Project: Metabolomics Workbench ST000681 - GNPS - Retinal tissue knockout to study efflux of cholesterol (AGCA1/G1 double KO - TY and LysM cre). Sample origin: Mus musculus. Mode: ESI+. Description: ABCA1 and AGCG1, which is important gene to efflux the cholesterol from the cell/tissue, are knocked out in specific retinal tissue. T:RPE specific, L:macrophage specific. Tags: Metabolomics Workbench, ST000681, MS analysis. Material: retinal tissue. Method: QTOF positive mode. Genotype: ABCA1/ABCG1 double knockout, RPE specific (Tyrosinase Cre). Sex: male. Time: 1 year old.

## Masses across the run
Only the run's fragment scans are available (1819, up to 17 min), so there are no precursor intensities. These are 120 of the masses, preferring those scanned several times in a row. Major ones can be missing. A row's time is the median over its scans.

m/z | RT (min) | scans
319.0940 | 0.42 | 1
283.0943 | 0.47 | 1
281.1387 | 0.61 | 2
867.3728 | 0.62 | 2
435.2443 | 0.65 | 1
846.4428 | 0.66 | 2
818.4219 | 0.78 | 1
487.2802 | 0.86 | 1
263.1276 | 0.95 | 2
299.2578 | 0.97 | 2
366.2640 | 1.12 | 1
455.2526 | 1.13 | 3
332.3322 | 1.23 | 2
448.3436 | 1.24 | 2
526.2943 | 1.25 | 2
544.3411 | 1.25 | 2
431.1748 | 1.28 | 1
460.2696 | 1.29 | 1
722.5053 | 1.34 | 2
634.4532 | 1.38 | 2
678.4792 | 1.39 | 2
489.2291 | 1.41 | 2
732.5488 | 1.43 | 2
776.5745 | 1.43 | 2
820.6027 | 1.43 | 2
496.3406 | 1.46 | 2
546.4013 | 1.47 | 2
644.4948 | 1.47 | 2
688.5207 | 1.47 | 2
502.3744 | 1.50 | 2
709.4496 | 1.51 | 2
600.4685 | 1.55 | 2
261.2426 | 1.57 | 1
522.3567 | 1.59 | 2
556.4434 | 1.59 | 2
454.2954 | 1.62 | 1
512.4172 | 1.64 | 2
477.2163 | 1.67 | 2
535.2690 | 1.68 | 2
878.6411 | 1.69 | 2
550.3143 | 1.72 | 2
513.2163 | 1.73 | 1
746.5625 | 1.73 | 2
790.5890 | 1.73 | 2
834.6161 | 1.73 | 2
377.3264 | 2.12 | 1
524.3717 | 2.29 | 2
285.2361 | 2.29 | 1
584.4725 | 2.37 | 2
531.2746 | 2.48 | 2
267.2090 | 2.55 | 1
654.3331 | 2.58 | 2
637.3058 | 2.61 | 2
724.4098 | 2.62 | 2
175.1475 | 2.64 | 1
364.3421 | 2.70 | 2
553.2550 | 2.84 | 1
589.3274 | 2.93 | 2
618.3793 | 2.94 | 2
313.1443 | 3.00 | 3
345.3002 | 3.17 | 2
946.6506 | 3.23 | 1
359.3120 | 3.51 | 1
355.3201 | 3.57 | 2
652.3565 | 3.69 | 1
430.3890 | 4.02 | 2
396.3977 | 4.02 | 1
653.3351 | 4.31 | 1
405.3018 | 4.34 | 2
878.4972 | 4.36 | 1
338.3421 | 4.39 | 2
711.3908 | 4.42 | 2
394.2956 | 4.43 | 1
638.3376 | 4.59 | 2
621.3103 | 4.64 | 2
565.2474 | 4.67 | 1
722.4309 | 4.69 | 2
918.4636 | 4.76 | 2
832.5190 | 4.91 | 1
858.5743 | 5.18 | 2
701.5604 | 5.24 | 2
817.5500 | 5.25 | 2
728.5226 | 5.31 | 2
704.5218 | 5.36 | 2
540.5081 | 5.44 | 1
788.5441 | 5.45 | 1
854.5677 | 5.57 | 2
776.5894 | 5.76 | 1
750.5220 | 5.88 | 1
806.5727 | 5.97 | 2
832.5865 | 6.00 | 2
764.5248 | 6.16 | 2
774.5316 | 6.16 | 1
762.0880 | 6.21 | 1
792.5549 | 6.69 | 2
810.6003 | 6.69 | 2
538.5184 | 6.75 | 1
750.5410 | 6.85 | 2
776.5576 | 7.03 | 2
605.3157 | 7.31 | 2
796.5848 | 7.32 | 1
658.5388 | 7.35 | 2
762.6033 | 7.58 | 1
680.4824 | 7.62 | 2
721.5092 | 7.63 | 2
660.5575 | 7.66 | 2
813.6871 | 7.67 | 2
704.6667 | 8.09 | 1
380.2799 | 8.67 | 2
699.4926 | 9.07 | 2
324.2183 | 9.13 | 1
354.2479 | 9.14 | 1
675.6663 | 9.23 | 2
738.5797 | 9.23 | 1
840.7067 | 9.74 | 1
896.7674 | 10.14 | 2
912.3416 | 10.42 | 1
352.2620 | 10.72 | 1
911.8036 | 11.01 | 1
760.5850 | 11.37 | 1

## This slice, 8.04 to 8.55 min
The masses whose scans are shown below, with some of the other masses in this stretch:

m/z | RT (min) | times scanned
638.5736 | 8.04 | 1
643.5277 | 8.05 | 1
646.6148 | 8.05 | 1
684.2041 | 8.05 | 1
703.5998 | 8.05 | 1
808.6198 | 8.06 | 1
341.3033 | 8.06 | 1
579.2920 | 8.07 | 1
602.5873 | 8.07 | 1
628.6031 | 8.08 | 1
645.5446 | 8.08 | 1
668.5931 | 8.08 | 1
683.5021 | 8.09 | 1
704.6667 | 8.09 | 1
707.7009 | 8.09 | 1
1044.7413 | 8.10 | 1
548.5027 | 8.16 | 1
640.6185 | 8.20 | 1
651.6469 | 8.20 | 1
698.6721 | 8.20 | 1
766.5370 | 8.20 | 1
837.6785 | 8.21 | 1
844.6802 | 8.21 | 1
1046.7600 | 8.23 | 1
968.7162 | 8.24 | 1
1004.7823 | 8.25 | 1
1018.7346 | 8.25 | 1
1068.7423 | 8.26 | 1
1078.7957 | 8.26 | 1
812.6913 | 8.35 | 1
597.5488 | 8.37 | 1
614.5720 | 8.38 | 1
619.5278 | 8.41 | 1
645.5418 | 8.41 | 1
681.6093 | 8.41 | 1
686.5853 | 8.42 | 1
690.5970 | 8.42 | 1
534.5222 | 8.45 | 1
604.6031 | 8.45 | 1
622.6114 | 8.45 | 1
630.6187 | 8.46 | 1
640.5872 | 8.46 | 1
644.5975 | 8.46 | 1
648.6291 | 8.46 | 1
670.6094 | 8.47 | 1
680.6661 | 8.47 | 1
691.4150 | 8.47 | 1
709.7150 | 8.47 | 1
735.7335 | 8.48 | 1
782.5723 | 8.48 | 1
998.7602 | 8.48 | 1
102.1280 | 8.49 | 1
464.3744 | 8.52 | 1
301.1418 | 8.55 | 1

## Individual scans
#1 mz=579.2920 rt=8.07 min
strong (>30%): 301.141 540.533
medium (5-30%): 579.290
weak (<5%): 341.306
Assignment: The ion is C32H44NaO8+. This scan alone may not settle the call.

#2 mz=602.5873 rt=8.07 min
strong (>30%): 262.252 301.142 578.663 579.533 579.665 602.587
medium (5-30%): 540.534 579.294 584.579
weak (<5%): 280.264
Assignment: Ion formula probably C40H76NO2+. Much of the strong signal is not assigned to this ion.

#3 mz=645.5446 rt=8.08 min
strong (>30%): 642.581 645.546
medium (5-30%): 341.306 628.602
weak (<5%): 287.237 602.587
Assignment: Ion formula probably C41H73O5+. Much of the strong signal is not assigned to this ion.

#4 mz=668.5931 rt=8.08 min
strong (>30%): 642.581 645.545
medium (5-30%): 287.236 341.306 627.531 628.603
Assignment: The ion is C42H79NNaO3+. This ion alone may not settle the call.

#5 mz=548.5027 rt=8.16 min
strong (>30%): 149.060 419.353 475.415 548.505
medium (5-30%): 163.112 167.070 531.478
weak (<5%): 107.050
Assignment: The ion is C35H66NO3+. Class: Fatty Acyls.
Peak assignments: 548.505: C35H66NO3+ (precursor); 531.478: C35H63O3+ loss of NH3; 475.415: C31H55O3+ loss of C4H11N; 419.353: C27H47O3+; 167.070: C9H11O3+; 163.112: C11H15O+; 149.060: C9H9O2+; 107.050: C7H7O+

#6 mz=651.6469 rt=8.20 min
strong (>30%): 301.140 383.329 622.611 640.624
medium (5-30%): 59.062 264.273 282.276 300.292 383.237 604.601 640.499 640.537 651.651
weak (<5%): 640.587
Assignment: Likely inorganic or metal-containing ion. This scan alone may not settle the call.

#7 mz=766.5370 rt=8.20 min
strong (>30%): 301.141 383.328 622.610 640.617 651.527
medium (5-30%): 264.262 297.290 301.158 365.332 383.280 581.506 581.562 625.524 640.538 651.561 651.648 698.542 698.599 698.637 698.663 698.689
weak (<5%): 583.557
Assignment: Ion formula probably C43H77NO8P+.

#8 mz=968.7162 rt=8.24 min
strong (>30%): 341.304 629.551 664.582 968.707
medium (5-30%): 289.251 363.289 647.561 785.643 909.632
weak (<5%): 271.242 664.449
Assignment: Probably PC 50:9, C58H98NO8P, as [M+H]+. This scan alone may not settle the call.
Peak assignments: 968.707: C58H99NO8P+ (precursor); 909.632: C55H90O8P+ loss of C3H9N; 664.449: C41H63NO4P+; 647.561: C41H75O5+; 629.551: C41H73O4+; 363.289: C23H39O3+; 341.304: C21H41O3+; 289.251: C20H33O+; 271.242: C20H31+

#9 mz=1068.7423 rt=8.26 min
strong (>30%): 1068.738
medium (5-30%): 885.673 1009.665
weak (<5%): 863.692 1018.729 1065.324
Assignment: Ion C64H104NNaO8P+, likely [M+Na]+ of C64H104NO8P; structure open. This scan alone may not settle the call.
Peak assignments: 1068.738: C64H104NNaO8P+ (precursor); 1009.665: C61H95NaO8P+ loss of C3H9N

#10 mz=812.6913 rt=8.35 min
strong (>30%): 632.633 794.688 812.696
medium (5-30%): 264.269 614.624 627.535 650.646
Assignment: Ion C48H94NO8+, likely [M+H]+ of C48H93NO8; structure open. Class: Sphingolipids.
Peak assignments: 812.696: C48H94NO8+ (precursor); 794.688: C48H92NO7+ loss of H2O; 650.646: C42H84NO3+; 632.633: C42H82NO2+; 614.624: C42H80NO+; 264.269: C18H34N+

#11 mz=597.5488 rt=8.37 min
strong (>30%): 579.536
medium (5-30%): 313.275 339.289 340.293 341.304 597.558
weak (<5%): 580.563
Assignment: Ion C37H73O5+, likely [M+H]+ of C37H72O5; structure open. Class: Glycerolipids.
Peak assignments: 579.536: C37H71O4+ loss of H2O; 341.304: C21H41O3+; 339.289: C21H39O3+; 313.275: C19H37O3+

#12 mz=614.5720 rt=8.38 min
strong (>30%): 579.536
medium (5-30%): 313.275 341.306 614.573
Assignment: Comes out with scan 11, and together they fit one molecule, C37H72O5, as [M+H]+ there and [M+NH4]+ here. So this ion is probably C37H76NO5+.
Peak assignments: 614.573: C37H76NO5+ (precursor); 579.536: C37H71O4+ loss of H2O + NH3; 341.306: C21H41O3+; 313.275: C19H37O3+

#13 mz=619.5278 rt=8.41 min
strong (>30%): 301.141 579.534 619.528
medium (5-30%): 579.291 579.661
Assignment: Appears at about the same time as scan 11, and the two masses fit one molecule, C37H72O5, as [M+H]+ there and [M+Na]+ here. That would make the ion C37H72NaO5+.

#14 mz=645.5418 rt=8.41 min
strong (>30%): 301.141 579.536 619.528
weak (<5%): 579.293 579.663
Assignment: Ion formula probably C39H74NaO5+.

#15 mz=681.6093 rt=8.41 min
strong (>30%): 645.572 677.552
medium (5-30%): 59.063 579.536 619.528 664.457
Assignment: Ion formula probably C41H81N2O5+. This ion alone may not settle the call.
Peak assignments: 579.536: C37H71O4+

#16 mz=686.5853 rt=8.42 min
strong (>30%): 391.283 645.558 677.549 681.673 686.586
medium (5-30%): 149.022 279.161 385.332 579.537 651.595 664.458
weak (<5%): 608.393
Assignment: The ion is C42H81KNO3+. This ion alone may not settle the call.

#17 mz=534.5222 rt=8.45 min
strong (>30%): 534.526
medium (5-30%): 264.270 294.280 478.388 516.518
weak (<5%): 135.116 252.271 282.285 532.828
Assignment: The ion is C35H68NO2+. Class: Sphingolipids.
Peak assignments: 534.526: C35H68NO2+ (precursor); 516.518: C35H66NO+ loss of H2O; 294.280: C19H36NO+; 264.270: C18H34N+; 252.271: C17H34N+; 135.116: C10H15+

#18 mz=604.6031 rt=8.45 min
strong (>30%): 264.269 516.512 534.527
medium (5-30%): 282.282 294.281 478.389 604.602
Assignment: The ion is C40H78NO2+. Class: Sphingolipids.
Peak assignments: 604.602: C40H78NO2+ (precursor); 534.527: C35H68NO2+ loss of C5H10; 516.512: C35H66NO+ loss of C5H12O; 294.281: C19H36NO+; 264.269: C18H34N+

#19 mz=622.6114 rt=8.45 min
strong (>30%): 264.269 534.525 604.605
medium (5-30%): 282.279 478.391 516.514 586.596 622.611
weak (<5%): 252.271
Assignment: Lipid: Cer 18:1;O2/22:0 (C40H79NO3, [M+H]+).
Peak assignments: 622.611: C40H80NO3+ (precursor); 604.605: C40H78NO2+ loss of H2O; 586.596: C40H76NO+ loss of 2 H2O; 534.525: C35H68NO2+ loss of C5H12O; 282.279: C18H36NO+; 264.269: C18H34N+; 252.271: C17H34N+

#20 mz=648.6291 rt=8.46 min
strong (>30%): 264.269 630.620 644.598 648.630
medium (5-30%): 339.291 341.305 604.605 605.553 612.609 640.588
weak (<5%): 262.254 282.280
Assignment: The fragments point to ceramide: Cer 18:1;O2/24:1, C42H81NO3, [M+H]+.
Peak assignments: 648.630: C42H82NO3+ (precursor); 630.620: C42H80NO2+ loss of H2O; 612.609: C42H78NO+ loss of 2 H2O; 604.605: C40H78NO2+ loss of C2H4O; 341.305: C21H41O3+; 282.280: C18H36NO+; 264.269: C18H34N+; 262.254: C18H32N+

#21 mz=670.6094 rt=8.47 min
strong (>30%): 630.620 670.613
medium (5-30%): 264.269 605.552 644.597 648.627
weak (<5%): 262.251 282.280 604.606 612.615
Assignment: Elutes with scan 20, and together they fit one molecule, C42H81NO3, as [M+H]+ there and [M+Na]+ here. Tentatively the lipid Cer 42:2;O2 (C42H81NO3, [M+Na]+).
Peak assignments: 670.613: C42H81NNaO3+ (precursor); 604.606: C40H78NO2+ loss of C2H3NaO; 282.280: C18H36NO+; 264.269: C18H34N+

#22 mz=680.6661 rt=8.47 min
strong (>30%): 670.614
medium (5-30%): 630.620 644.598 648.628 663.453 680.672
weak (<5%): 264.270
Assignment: Likely inorganic or metal-containing ion.

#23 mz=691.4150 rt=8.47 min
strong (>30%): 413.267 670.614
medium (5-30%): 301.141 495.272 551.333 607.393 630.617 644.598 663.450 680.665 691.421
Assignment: Ion formula probably C40H60NaO8+. This scan alone may not settle the call. Much of the strong signal is not assigned to this ion.

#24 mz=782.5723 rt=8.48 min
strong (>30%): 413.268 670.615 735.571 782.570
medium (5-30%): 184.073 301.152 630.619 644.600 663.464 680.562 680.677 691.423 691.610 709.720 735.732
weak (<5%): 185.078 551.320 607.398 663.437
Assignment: Ion formula probably C44H81NO8P+.

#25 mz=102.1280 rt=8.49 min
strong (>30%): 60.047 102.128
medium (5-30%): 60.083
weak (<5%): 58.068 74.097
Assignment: Ion formula probably C6H16N+.

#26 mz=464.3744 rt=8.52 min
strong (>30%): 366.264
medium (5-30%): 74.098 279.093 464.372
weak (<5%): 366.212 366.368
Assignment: Tentative formulas, best first: C28H50NO4+ 0.21. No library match.

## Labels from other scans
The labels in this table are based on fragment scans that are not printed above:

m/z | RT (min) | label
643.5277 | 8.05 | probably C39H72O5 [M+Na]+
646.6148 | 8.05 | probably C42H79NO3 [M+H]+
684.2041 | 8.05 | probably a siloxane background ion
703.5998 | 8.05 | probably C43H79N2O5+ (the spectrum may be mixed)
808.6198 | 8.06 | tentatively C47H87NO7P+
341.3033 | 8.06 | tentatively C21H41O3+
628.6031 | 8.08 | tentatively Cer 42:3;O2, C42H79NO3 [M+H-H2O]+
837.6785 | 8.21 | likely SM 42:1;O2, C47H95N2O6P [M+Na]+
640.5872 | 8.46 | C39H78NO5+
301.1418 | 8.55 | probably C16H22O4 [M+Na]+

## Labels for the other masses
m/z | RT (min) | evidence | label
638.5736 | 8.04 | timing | probably [M+NH4]+ of the molecule that gives 643.5277 (C39H72O5)
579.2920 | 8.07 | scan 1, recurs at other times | probably C32H44NaO8+ (perhaps background, or a peak's tail)
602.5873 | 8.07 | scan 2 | tentatively C40H76NO2+ (the spectrum may be mixed)
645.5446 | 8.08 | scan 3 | tentatively C41H73O5+ (the spectrum may be mixed)
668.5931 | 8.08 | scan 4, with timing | probably [M+Na]+ of the molecule that gives 646.6148 (C42H79NO3)
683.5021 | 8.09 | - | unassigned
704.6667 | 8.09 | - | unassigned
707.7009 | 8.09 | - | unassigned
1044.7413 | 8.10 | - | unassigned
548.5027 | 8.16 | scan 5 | C35H66NO3+
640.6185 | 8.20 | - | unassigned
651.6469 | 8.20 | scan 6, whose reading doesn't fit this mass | unassigned
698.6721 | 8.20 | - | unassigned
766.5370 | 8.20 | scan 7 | tentatively C43H77NO8P+
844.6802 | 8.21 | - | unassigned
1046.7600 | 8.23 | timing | probably [M+H]+ of the molecule that gives 1068.7423 (C64H104NO8P)
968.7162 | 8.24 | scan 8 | likely PC 50:9, C58H98NO8P [M+H]+
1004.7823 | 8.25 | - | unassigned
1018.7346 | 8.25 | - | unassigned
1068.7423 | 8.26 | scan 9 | probably C64H104NO8P [M+Na]+
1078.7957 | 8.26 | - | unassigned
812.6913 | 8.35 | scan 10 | probably C48H93NO8 [M+H]+
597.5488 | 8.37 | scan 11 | probably C37H72O5 [M+H]+
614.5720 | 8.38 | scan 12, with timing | probably [M+NH4]+ of the molecule that gives 597.5488 (C37H72O5)
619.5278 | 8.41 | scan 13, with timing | probably [M+Na]+ of the molecule that gives 597.5488 (C37H72O5)
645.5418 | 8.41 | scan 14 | tentatively C39H74NaO5+
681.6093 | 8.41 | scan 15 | tentatively C41H81N2O5+
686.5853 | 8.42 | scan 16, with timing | probably [M+K]+ of the molecule that gives 648.6291 (Cer 18:1;O2/24:1)
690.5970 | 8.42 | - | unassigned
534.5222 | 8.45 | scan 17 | C35H68NO2+
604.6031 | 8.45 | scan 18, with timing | probably [M+H-H2O]+ of the molecule that gives 622.6114 (Cer 18:1;O2/22:0)
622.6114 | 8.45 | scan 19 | Cer 18:1;O2/22:0, C40H79NO3 [M+H]+
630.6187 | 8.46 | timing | probably [M+H-H2O]+ of the molecule that gives 648.6291 (Cer 18:1;O2/24:1)
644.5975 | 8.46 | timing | probably [M+Na]+ of the molecule that gives 622.6114 (Cer 18:1;O2/22:0)
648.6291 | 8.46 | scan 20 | Cer 18:1;O2/24:1, C42H81NO3 [M+H]+
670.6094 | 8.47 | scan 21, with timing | probably [M+Na]+ of the molecule that gives 648.6291 (Cer 18:1;O2/24:1)
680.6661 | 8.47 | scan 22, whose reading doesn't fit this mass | unassigned
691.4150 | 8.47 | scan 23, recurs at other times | tentatively C40H60NaO8+ (the spectrum may be mixed) (perhaps background, or a peak's tail)
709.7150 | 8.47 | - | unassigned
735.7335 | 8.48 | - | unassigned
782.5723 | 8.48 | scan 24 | tentatively C44H81NO8P+
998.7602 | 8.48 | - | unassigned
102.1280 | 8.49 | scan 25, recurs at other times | tentatively C6H16N+ (perhaps background, or a peak's tail)
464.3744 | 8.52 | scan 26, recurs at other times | unassigned (perhaps background, or a peak's tail)

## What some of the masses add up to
- At 8.05 min, 2 masses probably come from one molecule, C39H72O5: 643.5277 [M+Na]+ and 638.5736 [M+NH4]+.
- At 8.05 min, 2 masses probably come from one molecule, C42H79NO3: 646.6148 [M+H]+ and 668.5931 [M+Na]+.
- At 8.26 min, 2 masses probably come from one molecule, C64H104NO8P: 1068.7423 [M+Na]+ and 1046.7600 [M+H]+.
- At 8.37 min, 3 masses probably come from one molecule, C37H72O5: 597.5488 [M+H]+, 619.5278 [M+Na]+ and 614.5720 [M+NH4]+.
- At 8.45 min, 3 masses probably come from one molecule, Cer 18:1;O2/22:0 (C40H79NO3): 622.6114 [M+H]+, 644.5975 [M+Na]+ and 604.6031 [M+H-H2O]+.
- At 8.46 min, 4 masses probably come from one molecule, Cer 18:1;O2/24:1 (C42H81NO3): 648.6291 [M+H]+, 670.6094 [M+Na]+, 686.5853 [M+K]+ and 630.6187 [M+H-H2O]+.